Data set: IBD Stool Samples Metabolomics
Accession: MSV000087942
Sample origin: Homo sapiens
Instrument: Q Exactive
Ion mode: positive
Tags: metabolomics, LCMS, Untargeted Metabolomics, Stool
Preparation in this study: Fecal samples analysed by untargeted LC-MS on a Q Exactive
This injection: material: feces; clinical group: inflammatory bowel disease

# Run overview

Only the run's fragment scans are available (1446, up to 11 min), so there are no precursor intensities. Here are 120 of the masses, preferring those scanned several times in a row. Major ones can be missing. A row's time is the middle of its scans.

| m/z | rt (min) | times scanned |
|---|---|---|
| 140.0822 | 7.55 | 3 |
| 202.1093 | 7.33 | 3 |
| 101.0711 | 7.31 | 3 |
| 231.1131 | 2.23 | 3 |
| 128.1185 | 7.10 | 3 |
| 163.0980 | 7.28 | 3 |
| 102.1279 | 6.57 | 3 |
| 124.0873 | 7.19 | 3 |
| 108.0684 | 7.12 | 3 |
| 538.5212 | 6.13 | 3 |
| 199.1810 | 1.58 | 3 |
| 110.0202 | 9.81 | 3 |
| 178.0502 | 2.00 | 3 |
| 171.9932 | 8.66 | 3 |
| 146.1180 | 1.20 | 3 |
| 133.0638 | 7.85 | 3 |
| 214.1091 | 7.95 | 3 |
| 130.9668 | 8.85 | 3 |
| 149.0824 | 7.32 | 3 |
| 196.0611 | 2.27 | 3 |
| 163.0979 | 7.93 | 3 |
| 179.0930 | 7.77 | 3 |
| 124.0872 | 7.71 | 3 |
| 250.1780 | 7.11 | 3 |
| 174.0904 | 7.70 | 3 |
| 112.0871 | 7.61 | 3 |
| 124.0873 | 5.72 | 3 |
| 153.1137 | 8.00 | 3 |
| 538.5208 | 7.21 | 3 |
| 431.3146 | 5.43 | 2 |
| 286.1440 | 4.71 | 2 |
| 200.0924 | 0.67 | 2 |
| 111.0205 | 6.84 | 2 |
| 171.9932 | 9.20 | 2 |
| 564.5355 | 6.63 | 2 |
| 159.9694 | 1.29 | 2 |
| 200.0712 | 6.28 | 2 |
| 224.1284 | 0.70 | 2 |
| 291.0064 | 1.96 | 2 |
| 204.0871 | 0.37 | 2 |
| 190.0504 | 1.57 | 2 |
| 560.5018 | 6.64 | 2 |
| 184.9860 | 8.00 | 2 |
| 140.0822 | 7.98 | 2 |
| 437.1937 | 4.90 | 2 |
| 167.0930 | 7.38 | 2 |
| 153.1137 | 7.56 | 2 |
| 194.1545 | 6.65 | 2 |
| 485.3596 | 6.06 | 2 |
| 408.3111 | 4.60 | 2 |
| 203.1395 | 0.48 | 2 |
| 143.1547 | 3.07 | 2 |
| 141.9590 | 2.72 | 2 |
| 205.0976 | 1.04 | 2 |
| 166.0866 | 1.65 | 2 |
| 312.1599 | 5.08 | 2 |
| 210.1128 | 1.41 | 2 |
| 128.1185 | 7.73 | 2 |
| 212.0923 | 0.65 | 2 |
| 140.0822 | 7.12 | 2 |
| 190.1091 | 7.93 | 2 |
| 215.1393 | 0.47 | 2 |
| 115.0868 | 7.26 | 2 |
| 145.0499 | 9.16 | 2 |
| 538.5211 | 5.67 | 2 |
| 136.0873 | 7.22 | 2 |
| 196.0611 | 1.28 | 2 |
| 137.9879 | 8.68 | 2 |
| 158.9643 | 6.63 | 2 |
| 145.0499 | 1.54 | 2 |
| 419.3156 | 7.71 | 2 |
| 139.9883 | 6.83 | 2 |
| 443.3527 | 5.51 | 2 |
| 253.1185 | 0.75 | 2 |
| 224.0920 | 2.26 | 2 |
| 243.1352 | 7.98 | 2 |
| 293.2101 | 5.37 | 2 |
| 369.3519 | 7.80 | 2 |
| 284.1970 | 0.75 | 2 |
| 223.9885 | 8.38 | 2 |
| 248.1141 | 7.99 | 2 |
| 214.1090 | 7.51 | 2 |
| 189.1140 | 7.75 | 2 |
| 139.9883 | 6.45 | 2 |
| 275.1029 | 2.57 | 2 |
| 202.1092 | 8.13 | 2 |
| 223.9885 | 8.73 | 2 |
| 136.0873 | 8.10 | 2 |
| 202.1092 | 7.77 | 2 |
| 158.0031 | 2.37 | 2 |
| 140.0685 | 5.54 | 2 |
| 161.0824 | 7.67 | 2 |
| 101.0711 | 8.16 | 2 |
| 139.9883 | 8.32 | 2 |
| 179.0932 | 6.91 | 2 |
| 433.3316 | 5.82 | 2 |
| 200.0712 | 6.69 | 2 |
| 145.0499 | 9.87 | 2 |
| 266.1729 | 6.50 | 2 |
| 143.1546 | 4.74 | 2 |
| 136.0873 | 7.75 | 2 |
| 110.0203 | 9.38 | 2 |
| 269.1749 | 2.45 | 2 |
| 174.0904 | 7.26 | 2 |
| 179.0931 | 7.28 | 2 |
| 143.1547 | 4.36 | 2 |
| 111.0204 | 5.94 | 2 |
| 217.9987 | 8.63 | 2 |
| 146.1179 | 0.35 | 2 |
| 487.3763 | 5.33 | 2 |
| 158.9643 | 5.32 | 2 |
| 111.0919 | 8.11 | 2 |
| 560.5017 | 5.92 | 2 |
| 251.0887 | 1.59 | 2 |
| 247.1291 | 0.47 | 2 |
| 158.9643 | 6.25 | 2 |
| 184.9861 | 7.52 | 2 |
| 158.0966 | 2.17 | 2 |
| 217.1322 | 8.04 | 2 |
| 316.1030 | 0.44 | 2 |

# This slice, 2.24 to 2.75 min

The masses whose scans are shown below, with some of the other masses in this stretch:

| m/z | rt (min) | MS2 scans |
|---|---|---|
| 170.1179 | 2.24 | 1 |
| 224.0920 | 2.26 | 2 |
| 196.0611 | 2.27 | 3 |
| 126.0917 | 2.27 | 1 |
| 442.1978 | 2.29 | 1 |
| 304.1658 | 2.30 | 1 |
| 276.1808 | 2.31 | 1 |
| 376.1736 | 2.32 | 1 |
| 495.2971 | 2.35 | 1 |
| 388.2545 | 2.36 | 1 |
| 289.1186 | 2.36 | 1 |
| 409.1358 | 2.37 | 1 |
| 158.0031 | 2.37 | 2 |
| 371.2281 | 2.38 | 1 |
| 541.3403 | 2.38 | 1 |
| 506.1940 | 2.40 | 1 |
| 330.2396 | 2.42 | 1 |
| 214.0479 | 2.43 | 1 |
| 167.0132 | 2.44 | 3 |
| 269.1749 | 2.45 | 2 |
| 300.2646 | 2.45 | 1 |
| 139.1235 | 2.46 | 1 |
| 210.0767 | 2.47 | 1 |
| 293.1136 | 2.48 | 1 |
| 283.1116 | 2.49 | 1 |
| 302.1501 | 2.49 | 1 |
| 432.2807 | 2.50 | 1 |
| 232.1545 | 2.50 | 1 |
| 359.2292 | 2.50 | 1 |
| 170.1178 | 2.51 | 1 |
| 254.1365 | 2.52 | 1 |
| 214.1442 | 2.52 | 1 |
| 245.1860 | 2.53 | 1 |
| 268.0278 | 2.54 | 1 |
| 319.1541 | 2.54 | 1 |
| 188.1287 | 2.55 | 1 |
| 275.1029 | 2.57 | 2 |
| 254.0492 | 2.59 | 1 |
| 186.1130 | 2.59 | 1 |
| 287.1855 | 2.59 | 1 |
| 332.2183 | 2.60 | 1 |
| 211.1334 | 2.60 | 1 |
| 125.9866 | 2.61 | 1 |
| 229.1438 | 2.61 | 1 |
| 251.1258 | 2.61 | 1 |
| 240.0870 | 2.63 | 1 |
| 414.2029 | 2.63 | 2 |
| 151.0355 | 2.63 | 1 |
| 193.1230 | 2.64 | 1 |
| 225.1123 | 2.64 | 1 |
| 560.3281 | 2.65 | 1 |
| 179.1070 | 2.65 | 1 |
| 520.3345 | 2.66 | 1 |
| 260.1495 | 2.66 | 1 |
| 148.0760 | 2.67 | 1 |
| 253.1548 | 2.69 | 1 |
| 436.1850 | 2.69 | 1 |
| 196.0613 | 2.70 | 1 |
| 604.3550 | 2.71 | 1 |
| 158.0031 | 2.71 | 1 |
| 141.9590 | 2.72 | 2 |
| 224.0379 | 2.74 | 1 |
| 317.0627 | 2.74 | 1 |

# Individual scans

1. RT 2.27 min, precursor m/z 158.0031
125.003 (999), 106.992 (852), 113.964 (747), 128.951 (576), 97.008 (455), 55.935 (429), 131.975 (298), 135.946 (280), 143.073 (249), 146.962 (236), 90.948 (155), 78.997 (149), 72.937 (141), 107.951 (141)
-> Reads as inorganic or metal-containing ion. A better scan would help confirm this. Confidence 0.78.

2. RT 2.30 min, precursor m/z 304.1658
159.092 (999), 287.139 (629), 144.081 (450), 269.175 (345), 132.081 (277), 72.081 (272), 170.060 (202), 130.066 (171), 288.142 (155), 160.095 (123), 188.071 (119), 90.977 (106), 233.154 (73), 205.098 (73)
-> Likely tryptophylvaline, CC(C)C(NC(=O)C(N)Cc1c[nH]c2ccccc12)C(=O)O or a close isomer (C16H21N3O3, [M+H]+). Confidence 0.71. Class: Carboxylic acids and derivatives.
Peak assignments: 72.081 C4H10N+ | 130.066 C9H8N+ | 132.081 C9H10N+ | 144.081 C10H10N+ | 159.092 C10H11N2+ | 170.060 C11H8NO+ | 188.071 C11H10NO2+ | 205.098 C11H13N2O2+ loss of C5H9NO | 233.154 C15H21O2+ loss of CHN3O | 287.139 C16H19N2O3+ loss of NH3

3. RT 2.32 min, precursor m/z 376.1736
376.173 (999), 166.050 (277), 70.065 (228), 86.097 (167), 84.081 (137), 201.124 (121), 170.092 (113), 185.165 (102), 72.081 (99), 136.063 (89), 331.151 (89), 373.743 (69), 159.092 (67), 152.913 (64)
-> C18H27NNaO6+; most likely C18H27NO6 as [M+Na]+. No structure assigned. Confidence 0.87. Class: Phenols. This ion alone may not settle the call.
Peak assignments: 70.065 C4H8N+ | 72.081 C4H10N+ | 84.081 C5H10N+ | 86.097 C5H12N+ | 166.050 C8H8NO3+ | 376.173 C18H27NNaO6+ precursor

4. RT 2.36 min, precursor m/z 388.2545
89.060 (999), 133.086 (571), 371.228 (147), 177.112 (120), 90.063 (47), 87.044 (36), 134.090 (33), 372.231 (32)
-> [M+NH4]+ of C16H34O9, probably Octaethylene glycol, OCCOCCOCCOCCOCCOCCOCCOCCO. Confidence 0.90. Class: Organooxygen compounds.
Peak assignments: 89.060 C4H9O2+ (piece *CCOCCO) | 133.086 C6H13O3+ (piece *CCOCCOCCO) | 177.112 C8H17O4+ (piece *CCOCCOCCOCCO) | 371.228 C16H35O9+ loss of NH3
Ranked candidates for C16H34O9 [M+NH4]+: Octaethylene glycol, OCCOCCOCCOCCOCCOCCOCCOCCO (90%) | other (10%)

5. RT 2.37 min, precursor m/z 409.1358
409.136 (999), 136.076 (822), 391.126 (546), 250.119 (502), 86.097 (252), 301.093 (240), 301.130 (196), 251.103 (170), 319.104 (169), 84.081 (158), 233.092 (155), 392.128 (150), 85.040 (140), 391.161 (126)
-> Tentative formulas, best first: C17H21N4O8+ 0.86. If right, neutral C17H20N4O8, [M+H]+. Under C17H21N4O8+: fragments: 391.126 C17H19N4O7+, 319.104 C14H15N4O5+, 301.130 C15H17N4O3+, 301.093 C14H13N4O4+, 251.103 C12H15N2O4+, 250.119 C12H16N3O3+, 233.092 C12H13N2O3+, 136.076 C8H10NO+, 86.097 C5H12N+, 85.040 C3H5N2O+, 84.081 C5H10N+. Mass differences fit H2O to 391.126.

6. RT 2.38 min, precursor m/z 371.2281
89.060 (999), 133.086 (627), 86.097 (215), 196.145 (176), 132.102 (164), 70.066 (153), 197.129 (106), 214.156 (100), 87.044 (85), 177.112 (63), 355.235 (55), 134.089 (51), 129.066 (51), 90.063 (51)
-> Comes out with scan 4, and the two masses fit one molecule, C16H34O9, as [M+NH4]+ there and [M+H]+ here. From this scan alone: Fragments with one fitting formula: 133.086 C6H13O3+, 132.102 C6H14NO2+, 129.066 C5H9N2O2+, 89.060 C4H9O2+, 87.044 C4H7O2+, 86.097 C5H12N+, 70.066 C4H8N+. Often a marker: 133.086 (polyethylene glycol unit), 89.060 (polyethylene glycol unit), 86.097 (leucine or isoleucine immonium); isomers are possible.

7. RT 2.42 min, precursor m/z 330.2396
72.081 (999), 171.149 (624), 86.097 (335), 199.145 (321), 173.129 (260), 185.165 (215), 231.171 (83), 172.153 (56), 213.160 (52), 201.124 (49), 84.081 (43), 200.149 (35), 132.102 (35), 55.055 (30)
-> C16H32N3O4+; most likely C16H31N3O4 as [M+H]+. No structure assigned. Confidence 0.97.
Peak assignments: 72.081 C4H10N+ | 84.081 C5H10N+ | 86.097 C5H12N+ | 171.149 C9H19N2O+ | 173.129 C8H17N2O2+ | 185.165 C10H21N2O+ | 199.145 C10H19N2O2+ | 201.124 C9H17N2O3+ | 213.160 C11H21N2O2+ | 231.171 C11H23N2O3+ loss of C5H9NO
Ranked candidates for C16H31N3O4 [M+H]+: Val-Val-Leu, CC(C)CC(NC(=O)C(NC(=O)C(N)C(C)C)C(C)C)C(=O)O (29%) | Val-Val-Ile, CCC(C)C(NC(=O)C(NC(=O)C(N)C(C)C)C(C)C)C(=O)O (18%) | other (53%)

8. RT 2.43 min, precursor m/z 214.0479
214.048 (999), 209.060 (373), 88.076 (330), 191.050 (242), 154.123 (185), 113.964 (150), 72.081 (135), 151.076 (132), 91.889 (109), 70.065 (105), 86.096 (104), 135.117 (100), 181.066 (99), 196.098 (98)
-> Best ion formula, uncertain: C10H9NNaO3+. This ion alone may not settle the call. Much of the strong signal is not assigned to this ion.

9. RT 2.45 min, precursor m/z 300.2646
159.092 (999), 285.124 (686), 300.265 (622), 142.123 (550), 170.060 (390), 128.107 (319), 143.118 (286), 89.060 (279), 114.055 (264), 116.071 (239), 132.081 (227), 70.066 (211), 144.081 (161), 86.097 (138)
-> Fragments with one fitting formula: 143.118 C7H15N2O+, 142.123 C8H16NO+, 128.107 C7H14NO+, 116.071 C5H10NO2+, 114.055 C5H8NO2+, 89.060 C4H9O2+, 86.097 C5H12N+, 70.066 C4H8N+. Often a marker: 89.060 (polyethylene glycol unit), 70.066 (proline immonium); isomers are possible.

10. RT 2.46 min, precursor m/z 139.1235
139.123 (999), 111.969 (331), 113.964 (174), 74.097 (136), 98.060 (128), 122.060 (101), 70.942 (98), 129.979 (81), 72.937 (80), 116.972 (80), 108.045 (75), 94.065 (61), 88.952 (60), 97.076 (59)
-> Best ion formula, uncertain: C8H15N2+. The call may need more than this one scan.

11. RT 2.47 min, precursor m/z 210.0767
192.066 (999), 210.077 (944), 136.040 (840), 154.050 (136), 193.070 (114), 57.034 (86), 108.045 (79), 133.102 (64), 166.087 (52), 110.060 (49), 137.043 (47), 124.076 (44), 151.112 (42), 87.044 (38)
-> [M+H]+ of C10H11NO4, probably 2-hydroxy-5-(propanoylamino)benzoic acid, CCC(=O)Nc1ccc(O)c(C(=O)O)c1. Confidence 0.73.
Peak assignments: 57.034 C3H5O+ | 108.045 C6H6NO+ | 110.060 C6H8NO+ | 124.076 C7H10NO+ loss of C3H2O3 | 136.040 C7H6NO2+ loss of C3H6O2 | 154.050 C7H8NO3+ (piece *Nc1ccc(O)c(C(=O)O)c1) | 166.087 C9H12NO2+ loss of CO2 | 192.066 C10H10NO3+ loss of H2O | 210.077 C10H12NO4+ precursor
Ranked candidates for C10H11NO4 [M+H]+: 2-hydroxy-5-(propanoylamino)benzoic acid, CCC(=O)Nc1ccc(O)c(C(=O)O)c1 (73%) | 5-amino-2-hydroxy-3-propanoylbenzoic acid, CCC(=O)c1cc(N)cc(C(=O)O)c1O (5%) | other (22%)

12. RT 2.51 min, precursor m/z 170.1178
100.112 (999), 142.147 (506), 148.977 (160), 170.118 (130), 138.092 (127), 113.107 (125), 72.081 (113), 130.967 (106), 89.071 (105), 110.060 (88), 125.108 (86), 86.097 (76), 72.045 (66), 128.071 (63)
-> C9H16NO2+; most likely C9H15NO2 as [M+H]+. No structure assigned. Confidence 0.79.
Peak assignments: 72.045 C3H6NO+ loss of C6H10O | 72.081 C4H10N+ loss of C5H6O2 | 86.097 C5H12N+ loss of C4H4O2 | 100.112 C6H14N+ loss of C3H2O2 | 110.060 C6H8NO+ loss of C3H8O | 128.071 C6H10NO2+ loss of C3H6 | 138.092 C8H12NO+ loss of CH4O | 170.118 C9H16NO2+ precursor

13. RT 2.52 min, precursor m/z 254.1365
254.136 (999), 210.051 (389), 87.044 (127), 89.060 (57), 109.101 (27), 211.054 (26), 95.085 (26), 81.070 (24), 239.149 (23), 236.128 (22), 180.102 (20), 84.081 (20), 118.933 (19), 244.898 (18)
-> The ion is C11H21NNaO4+. This ion alone may not settle the call.

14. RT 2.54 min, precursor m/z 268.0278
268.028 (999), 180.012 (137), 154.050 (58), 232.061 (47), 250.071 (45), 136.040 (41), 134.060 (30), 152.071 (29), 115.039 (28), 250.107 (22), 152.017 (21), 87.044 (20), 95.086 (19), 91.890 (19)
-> Best ion formula, uncertain: C11H10NO5S+. Confidence 0.55.
Peak assignments: 115.039 C5H7O3+ | 134.060 C8H8NO+ | 136.040 C7H6NO2+ | 152.017 C7H6NOS+ | 152.071 C8H10NO2+ | 154.050 C7H8NO3+ | 180.012 C8H6NO2S+ loss of C3H4O3 | 268.028 C11H10NO5S+ precursor
Ranked candidates for C11H9NO5S [M+H]+: 1-O-methyl 2-O-(3-oxo-4H-1,4-benzothiazin-6-yl), COC(=O)C(=O)Oc1ccc2c(c1)NC(=O)CS2 (7%) | O=C(O)CC1SC(=O)N(c2ccc(O)cc2)C1=O (6%) | O=C(O)CC1SC(=O)N(c2cccc(O)c2)C1=O (3%) | other (84%)

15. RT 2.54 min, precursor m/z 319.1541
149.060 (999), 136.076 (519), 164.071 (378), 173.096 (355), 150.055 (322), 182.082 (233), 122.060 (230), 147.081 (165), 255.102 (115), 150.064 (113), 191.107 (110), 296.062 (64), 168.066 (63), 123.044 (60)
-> C18H23O5+; most likely C18H22O5 as [M+H]+. No structure assigned. Much of the strong signal is not assigned to this ion.

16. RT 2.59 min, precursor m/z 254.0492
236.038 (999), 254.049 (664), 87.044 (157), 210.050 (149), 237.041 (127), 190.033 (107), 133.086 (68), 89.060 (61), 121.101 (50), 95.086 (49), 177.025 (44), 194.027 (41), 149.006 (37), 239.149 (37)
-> Best ion formula, uncertain: C11H12NO4S+. A better scan would help confirm this. Confidence 0.90.
Peak assignments: 87.044 C4H7O2+ | 190.033 C10H8NOS+ loss of CH2O2 + H2O | 194.027 C9H8NO2S+ loss of C2H4O2 | 236.038 C11H10NO3S+ loss of H2O | 254.049 C11H12NO4S+ precursor

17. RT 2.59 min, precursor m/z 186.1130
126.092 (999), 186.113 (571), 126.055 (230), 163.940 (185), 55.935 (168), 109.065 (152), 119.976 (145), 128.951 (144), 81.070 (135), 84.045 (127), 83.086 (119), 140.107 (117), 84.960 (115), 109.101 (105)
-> C9H16NO3+; most likely C9H15NO3 as [M+H]+. No structure assigned. A better scan would help confirm this. Confidence 0.89.
Peak assignments: 81.070 C6H9+ | 83.086 C6H11+ | 84.045 C4H6NO+ | 109.065 C7H9O+ loss of C2H7NO2 | 109.101 C8H13+ loss of CH3NO3 | 126.055 C6H8NO2+ loss of C3H8O | 126.092 C7H12NO+ loss of C2H4O2 | 140.107 C8H14NO+ loss of CH2O2 | 186.113 C9H16NO3+ precursor

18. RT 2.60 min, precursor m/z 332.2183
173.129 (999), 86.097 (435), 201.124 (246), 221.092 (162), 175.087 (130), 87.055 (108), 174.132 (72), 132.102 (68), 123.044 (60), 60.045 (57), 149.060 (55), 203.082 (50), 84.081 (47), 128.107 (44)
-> C15H30N3O5+; most likely C15H29N3O5 as [M+H]+. No structure assigned. Confidence 0.96. Class: Carboxylic acids and derivatives.
Peak assignments: 60.045 C2H6NO+ | 84.081 C5H10N+ | 86.097 C5H12N+ | 87.055 C3H7N2O+ | 123.044 C7H7O2+ | 128.107 C7H14NO+ | 132.102 C6H14NO2+ | 149.060 C9H9O2+ | 173.129 C8H17N2O2+ | 175.087 C10H11N2O+ | 201.124 C9H17N2O3+
Ranked candidates for C15H29N3O5 [M+H]+: Ser-Ile-Ile, CCC(C)C(NC(=O)C(NC(=O)C(N)CO)C(C)CC)C(=O)O (16%) | Ser-Ile-Leu, CCC(C)C(NC(=O)C(N)CO)C(=O)NC(CC(C)C)C(=O)O (10%) | Ser-Leu-Leu, CC(C)CC(NC(=O)C(CC(C)C)NC(=O)C(N)CO)C(=O)O (4%) | Ser-Leu-Ile, CCC(C)C(NC(=O)C(CC(C)C)NC(=O)C(N)CO)C(=O)O (4%) | other (66%)

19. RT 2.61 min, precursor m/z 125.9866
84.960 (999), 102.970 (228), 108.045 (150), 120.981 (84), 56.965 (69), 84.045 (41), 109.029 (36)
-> Reads as calcium adduct ion (CaC3H4NO2+). Confidence 0.65.

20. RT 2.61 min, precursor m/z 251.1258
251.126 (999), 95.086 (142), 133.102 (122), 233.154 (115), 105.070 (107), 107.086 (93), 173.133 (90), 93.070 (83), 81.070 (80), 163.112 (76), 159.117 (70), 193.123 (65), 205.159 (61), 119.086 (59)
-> Fragments with one fitting formula: 107.086 C8H11+, 95.086 C7H11+, 93.070 C7H9+, 81.070 C6H9+.

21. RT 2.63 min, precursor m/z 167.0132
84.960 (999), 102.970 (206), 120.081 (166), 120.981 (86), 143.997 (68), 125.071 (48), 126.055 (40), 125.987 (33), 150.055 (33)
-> Reads as calcium adduct ion (CaC5H7N2O2+). Confidence 0.86.

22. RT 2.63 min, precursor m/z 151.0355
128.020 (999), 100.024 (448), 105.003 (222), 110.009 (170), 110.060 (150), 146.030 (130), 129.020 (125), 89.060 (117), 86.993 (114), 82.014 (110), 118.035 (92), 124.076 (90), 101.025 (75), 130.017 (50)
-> Reads as magnesium adduct ion (MgC5H7N2O2+). Confidence 0.79.

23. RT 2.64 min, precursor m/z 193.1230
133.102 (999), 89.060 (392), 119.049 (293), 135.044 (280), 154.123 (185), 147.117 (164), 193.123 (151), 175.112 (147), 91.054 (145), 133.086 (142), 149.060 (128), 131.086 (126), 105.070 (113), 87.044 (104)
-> C12H17O2+; most likely C12H16O2 as [M+H]+. No structure assigned. Confidence 0.76.
Peak assignments: 87.044 C4H7O2+ | 91.054 C7H7+ | 105.070 C8H9+ loss of C4H8O2 | 119.049 C8H7O+ loss of C4H10O | 131.086 C10H11+ loss of C2H6O2 | 133.102 C10H13+ loss of C2H4O2 | 135.044 C8H7O2+ loss of C4H10 | 147.117 C11H15+ loss of CH2O2 | 149.060 C9H9O2+ loss of C3H8 | 175.112 C12H15O+ loss of H2O | 193.123 C12H17O2+ precursor

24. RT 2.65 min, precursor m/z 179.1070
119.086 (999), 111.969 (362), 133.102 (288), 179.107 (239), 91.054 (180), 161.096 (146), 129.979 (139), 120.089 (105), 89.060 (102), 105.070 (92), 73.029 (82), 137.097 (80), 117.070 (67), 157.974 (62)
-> C11H15O2+; most likely C11H14O2 as [M+H]+. No structure assigned. Confidence 0.72.
Peak assignments: 73.029 C3H5O2+ | 91.054 C7H7+ loss of C4H8O2 | 105.070 C8H9+ loss of C3H6O2 | 117.070 C9H9+ loss of C2H6O2 | 119.086 C9H11+ loss of C2H4O2 | 133.102 C10H13+ loss of CH2O2 | 137.097 C9H13O+ loss of C2H2O | 161.096 C11H13O+ loss of H2O | 179.107 C11H15O2+ precursor

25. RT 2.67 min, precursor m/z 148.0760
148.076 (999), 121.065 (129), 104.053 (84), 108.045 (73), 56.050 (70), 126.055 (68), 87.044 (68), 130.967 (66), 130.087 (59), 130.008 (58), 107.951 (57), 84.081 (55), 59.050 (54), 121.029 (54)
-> Best ion formula, uncertain: C9H10NO+. A better scan would help confirm this.

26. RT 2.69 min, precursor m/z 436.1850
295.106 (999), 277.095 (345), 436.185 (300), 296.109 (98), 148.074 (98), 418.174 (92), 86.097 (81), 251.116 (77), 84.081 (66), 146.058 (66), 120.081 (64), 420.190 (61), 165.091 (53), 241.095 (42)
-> Best ion formula, uncertain: C22H27N3NaO5+. This ion alone may not settle the call. Confidence 0.70.
Peak assignments: 84.081 C5H10N+ | 86.097 C5H12N+ | 120.081 C8H10N+ | 146.058 C7H9NNaO+ | 148.074 C7H11NNaO+ | 165.091 C10H13O2+ | 241.095 C12H14N2NaO2+ | 251.116 C14H16N2NaO+ | 277.095 C15H14N2NaO2+ | 295.106 C15H16N2NaO3+ | 418.174 C22H25N3NaO4+ loss of H2O | 436.185 C22H27N3NaO5+ precursor

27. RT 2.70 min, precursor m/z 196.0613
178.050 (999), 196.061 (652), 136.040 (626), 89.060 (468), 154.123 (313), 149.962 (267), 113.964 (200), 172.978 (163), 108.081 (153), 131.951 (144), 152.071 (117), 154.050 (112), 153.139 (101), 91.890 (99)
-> [M+H]+ of C9H9NO4, probably N-Acetyl Mesalazine, CC(=O)Nc1ccc(O)c(C(=O)O)c1. Confidence 0.88. Class: Benzene and substituted derivatives.
Peak assignments: 108.081 C7H10N+ loss of C2O4 | 136.040 C7H6NO2+ loss of C2H4O2 | 152.071 C8H10NO2+ loss of CO2 | 154.050 C7H8NO3+ loss of C2H2O | 178.050 C9H8NO3+ loss of H2O | 196.061 C9H10NO4+ precursor
Ranked candidates for C9H9NO4 [M+H]+: N-Acetyl Mesalazine, CC(=O)Nc1ccc(O)c(C(=O)O)c1 (88%) | other (12%)

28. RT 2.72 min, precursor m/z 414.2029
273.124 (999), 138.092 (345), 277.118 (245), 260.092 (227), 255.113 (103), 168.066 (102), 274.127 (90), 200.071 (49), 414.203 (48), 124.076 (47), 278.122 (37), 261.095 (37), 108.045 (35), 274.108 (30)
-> C22H28N3O5+; most likely C22H27N3O5 as [M+H]+. No structure assigned. A better scan would help confirm this. Confidence 0.73.
Peak assignments: 124.076 C7H10NO+ | 138.092 C8H12NO+ | 168.066 C8H10NO3+ | 200.071 C12H10NO2+ | 255.113 C15H15N2O2+ | 260.092 C14H14NO4+ | 273.124 C15H17N2O3+ | 277.118 C14H17N2O4+ | 414.203 C22H28N3O5+ precursor

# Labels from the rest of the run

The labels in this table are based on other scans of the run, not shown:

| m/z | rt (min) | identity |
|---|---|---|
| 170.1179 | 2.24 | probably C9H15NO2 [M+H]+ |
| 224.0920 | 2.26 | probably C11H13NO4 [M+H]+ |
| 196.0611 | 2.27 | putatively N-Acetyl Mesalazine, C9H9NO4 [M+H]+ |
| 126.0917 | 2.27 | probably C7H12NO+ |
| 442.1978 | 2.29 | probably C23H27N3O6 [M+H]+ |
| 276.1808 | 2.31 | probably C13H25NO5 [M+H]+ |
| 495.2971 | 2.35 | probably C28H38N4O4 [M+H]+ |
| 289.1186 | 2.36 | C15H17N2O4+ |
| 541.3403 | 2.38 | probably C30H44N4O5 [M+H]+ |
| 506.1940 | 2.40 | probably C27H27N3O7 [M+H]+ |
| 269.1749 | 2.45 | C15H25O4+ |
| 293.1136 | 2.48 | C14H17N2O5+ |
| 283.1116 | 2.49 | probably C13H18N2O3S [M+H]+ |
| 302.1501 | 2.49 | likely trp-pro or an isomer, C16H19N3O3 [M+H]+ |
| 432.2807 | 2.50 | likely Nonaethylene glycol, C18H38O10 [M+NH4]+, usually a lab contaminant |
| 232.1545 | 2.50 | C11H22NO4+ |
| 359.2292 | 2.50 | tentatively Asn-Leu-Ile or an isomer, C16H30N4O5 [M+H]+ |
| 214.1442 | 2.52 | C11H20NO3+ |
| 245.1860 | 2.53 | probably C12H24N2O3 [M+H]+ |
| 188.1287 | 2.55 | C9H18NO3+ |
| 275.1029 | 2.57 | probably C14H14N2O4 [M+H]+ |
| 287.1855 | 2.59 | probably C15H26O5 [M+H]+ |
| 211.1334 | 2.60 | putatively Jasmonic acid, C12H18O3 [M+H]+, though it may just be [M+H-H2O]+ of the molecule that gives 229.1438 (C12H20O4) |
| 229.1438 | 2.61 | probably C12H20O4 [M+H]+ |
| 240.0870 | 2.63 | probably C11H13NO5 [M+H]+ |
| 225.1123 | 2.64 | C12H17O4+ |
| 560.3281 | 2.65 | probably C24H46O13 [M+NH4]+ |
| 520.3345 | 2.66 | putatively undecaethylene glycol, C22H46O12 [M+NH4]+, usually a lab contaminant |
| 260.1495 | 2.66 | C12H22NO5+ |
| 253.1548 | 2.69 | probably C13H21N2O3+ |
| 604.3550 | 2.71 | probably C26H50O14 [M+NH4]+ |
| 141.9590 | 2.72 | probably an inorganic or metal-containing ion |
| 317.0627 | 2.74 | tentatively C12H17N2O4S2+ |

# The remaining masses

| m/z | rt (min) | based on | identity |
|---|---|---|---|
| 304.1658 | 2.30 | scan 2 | likely tryptophylvaline or an isomer, C16H21N3O3 [M+H]+ |
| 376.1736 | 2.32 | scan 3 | probably C18H27NO6 [M+Na]+ |
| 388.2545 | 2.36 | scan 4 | likely Octaethylene glycol, C16H34O9 [M+NH4]+, usually a lab contaminant |
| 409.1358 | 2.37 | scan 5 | no label |
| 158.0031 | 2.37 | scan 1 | probably an inorganic or metal-containing ion |
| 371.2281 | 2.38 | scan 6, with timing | probably [M+H]+ of the molecule that gives 388.2545 (likely Octaethylene glycol), usually a lab contaminant |
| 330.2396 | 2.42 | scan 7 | probably C16H31N3O4 [M+H]+ |
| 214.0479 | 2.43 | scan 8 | tentatively C10H9NNaO3+ (the spectrum may be mixed) |
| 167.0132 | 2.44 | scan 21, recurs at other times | probably a calcium adduct ion (perhaps background, or a peak's tail) |
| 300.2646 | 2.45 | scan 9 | no label |
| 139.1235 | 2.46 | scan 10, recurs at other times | tentatively C8H15N2+ (perhaps background, or a peak's tail) |
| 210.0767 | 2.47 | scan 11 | likely 2-hydroxy-5-(propanoylamino)benzoic acid, C10H11NO4 [M+H]+ |
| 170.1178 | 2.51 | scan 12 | probably C9H15NO2 [M+H]+ |
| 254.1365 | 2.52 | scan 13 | probably C11H21NNaO4+ |
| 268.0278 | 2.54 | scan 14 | tentatively C11H10NO5S+ |
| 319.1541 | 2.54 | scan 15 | probably C18H22O5 [M+H]+ (the spectrum may be mixed) |
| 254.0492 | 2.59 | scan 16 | tentatively C11H12NO4S+ |
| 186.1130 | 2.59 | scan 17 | probably C9H15NO3 [M+H]+ |
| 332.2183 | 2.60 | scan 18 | probably C15H29N3O5 [M+H]+ |
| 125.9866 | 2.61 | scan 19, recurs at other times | probably a calcium adduct ion (perhaps background, or a peak's tail) |
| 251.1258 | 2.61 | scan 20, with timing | probably [M+Na]+ of the molecule that gives 229.1438 (C12H20O4) |
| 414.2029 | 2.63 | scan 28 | probably C22H27N3O5 [M+H]+ |
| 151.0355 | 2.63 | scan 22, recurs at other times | probably a magnesium adduct ion (perhaps background, or a peak's tail) |
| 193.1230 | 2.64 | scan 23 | probably C12H16O2 [M+H]+ |
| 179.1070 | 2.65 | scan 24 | probably C11H14O2 [M+H]+ |
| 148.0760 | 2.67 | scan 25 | tentatively C9H10NO+ |
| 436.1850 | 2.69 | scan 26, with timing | probably [M+Na]+ of the molecule that gives 414.2029 (C22H27N3O5) |
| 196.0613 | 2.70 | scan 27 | likely N-Acetyl Mesalazine, C9H9NO4 [M+H]+ |
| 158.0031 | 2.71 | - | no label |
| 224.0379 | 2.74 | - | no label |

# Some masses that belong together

- At 2.36 min, 2 masses probably come from one molecule, likely Octaethylene glycol (C16H34O9), usually a lab contaminant: 388.2545 [M+NH4]+ and 371.2281 [M+H]+.
- At 2.61 min, 2 masses probably come from one molecule, C12H20O4: 229.1438 [M+H]+ and 251.1258 [M+Na]+.
- At 2.63 min, 2 masses probably come from one molecule, C22H27N3O5: 414.2029 [M+H]+ and 436.1850 [M+Na]+.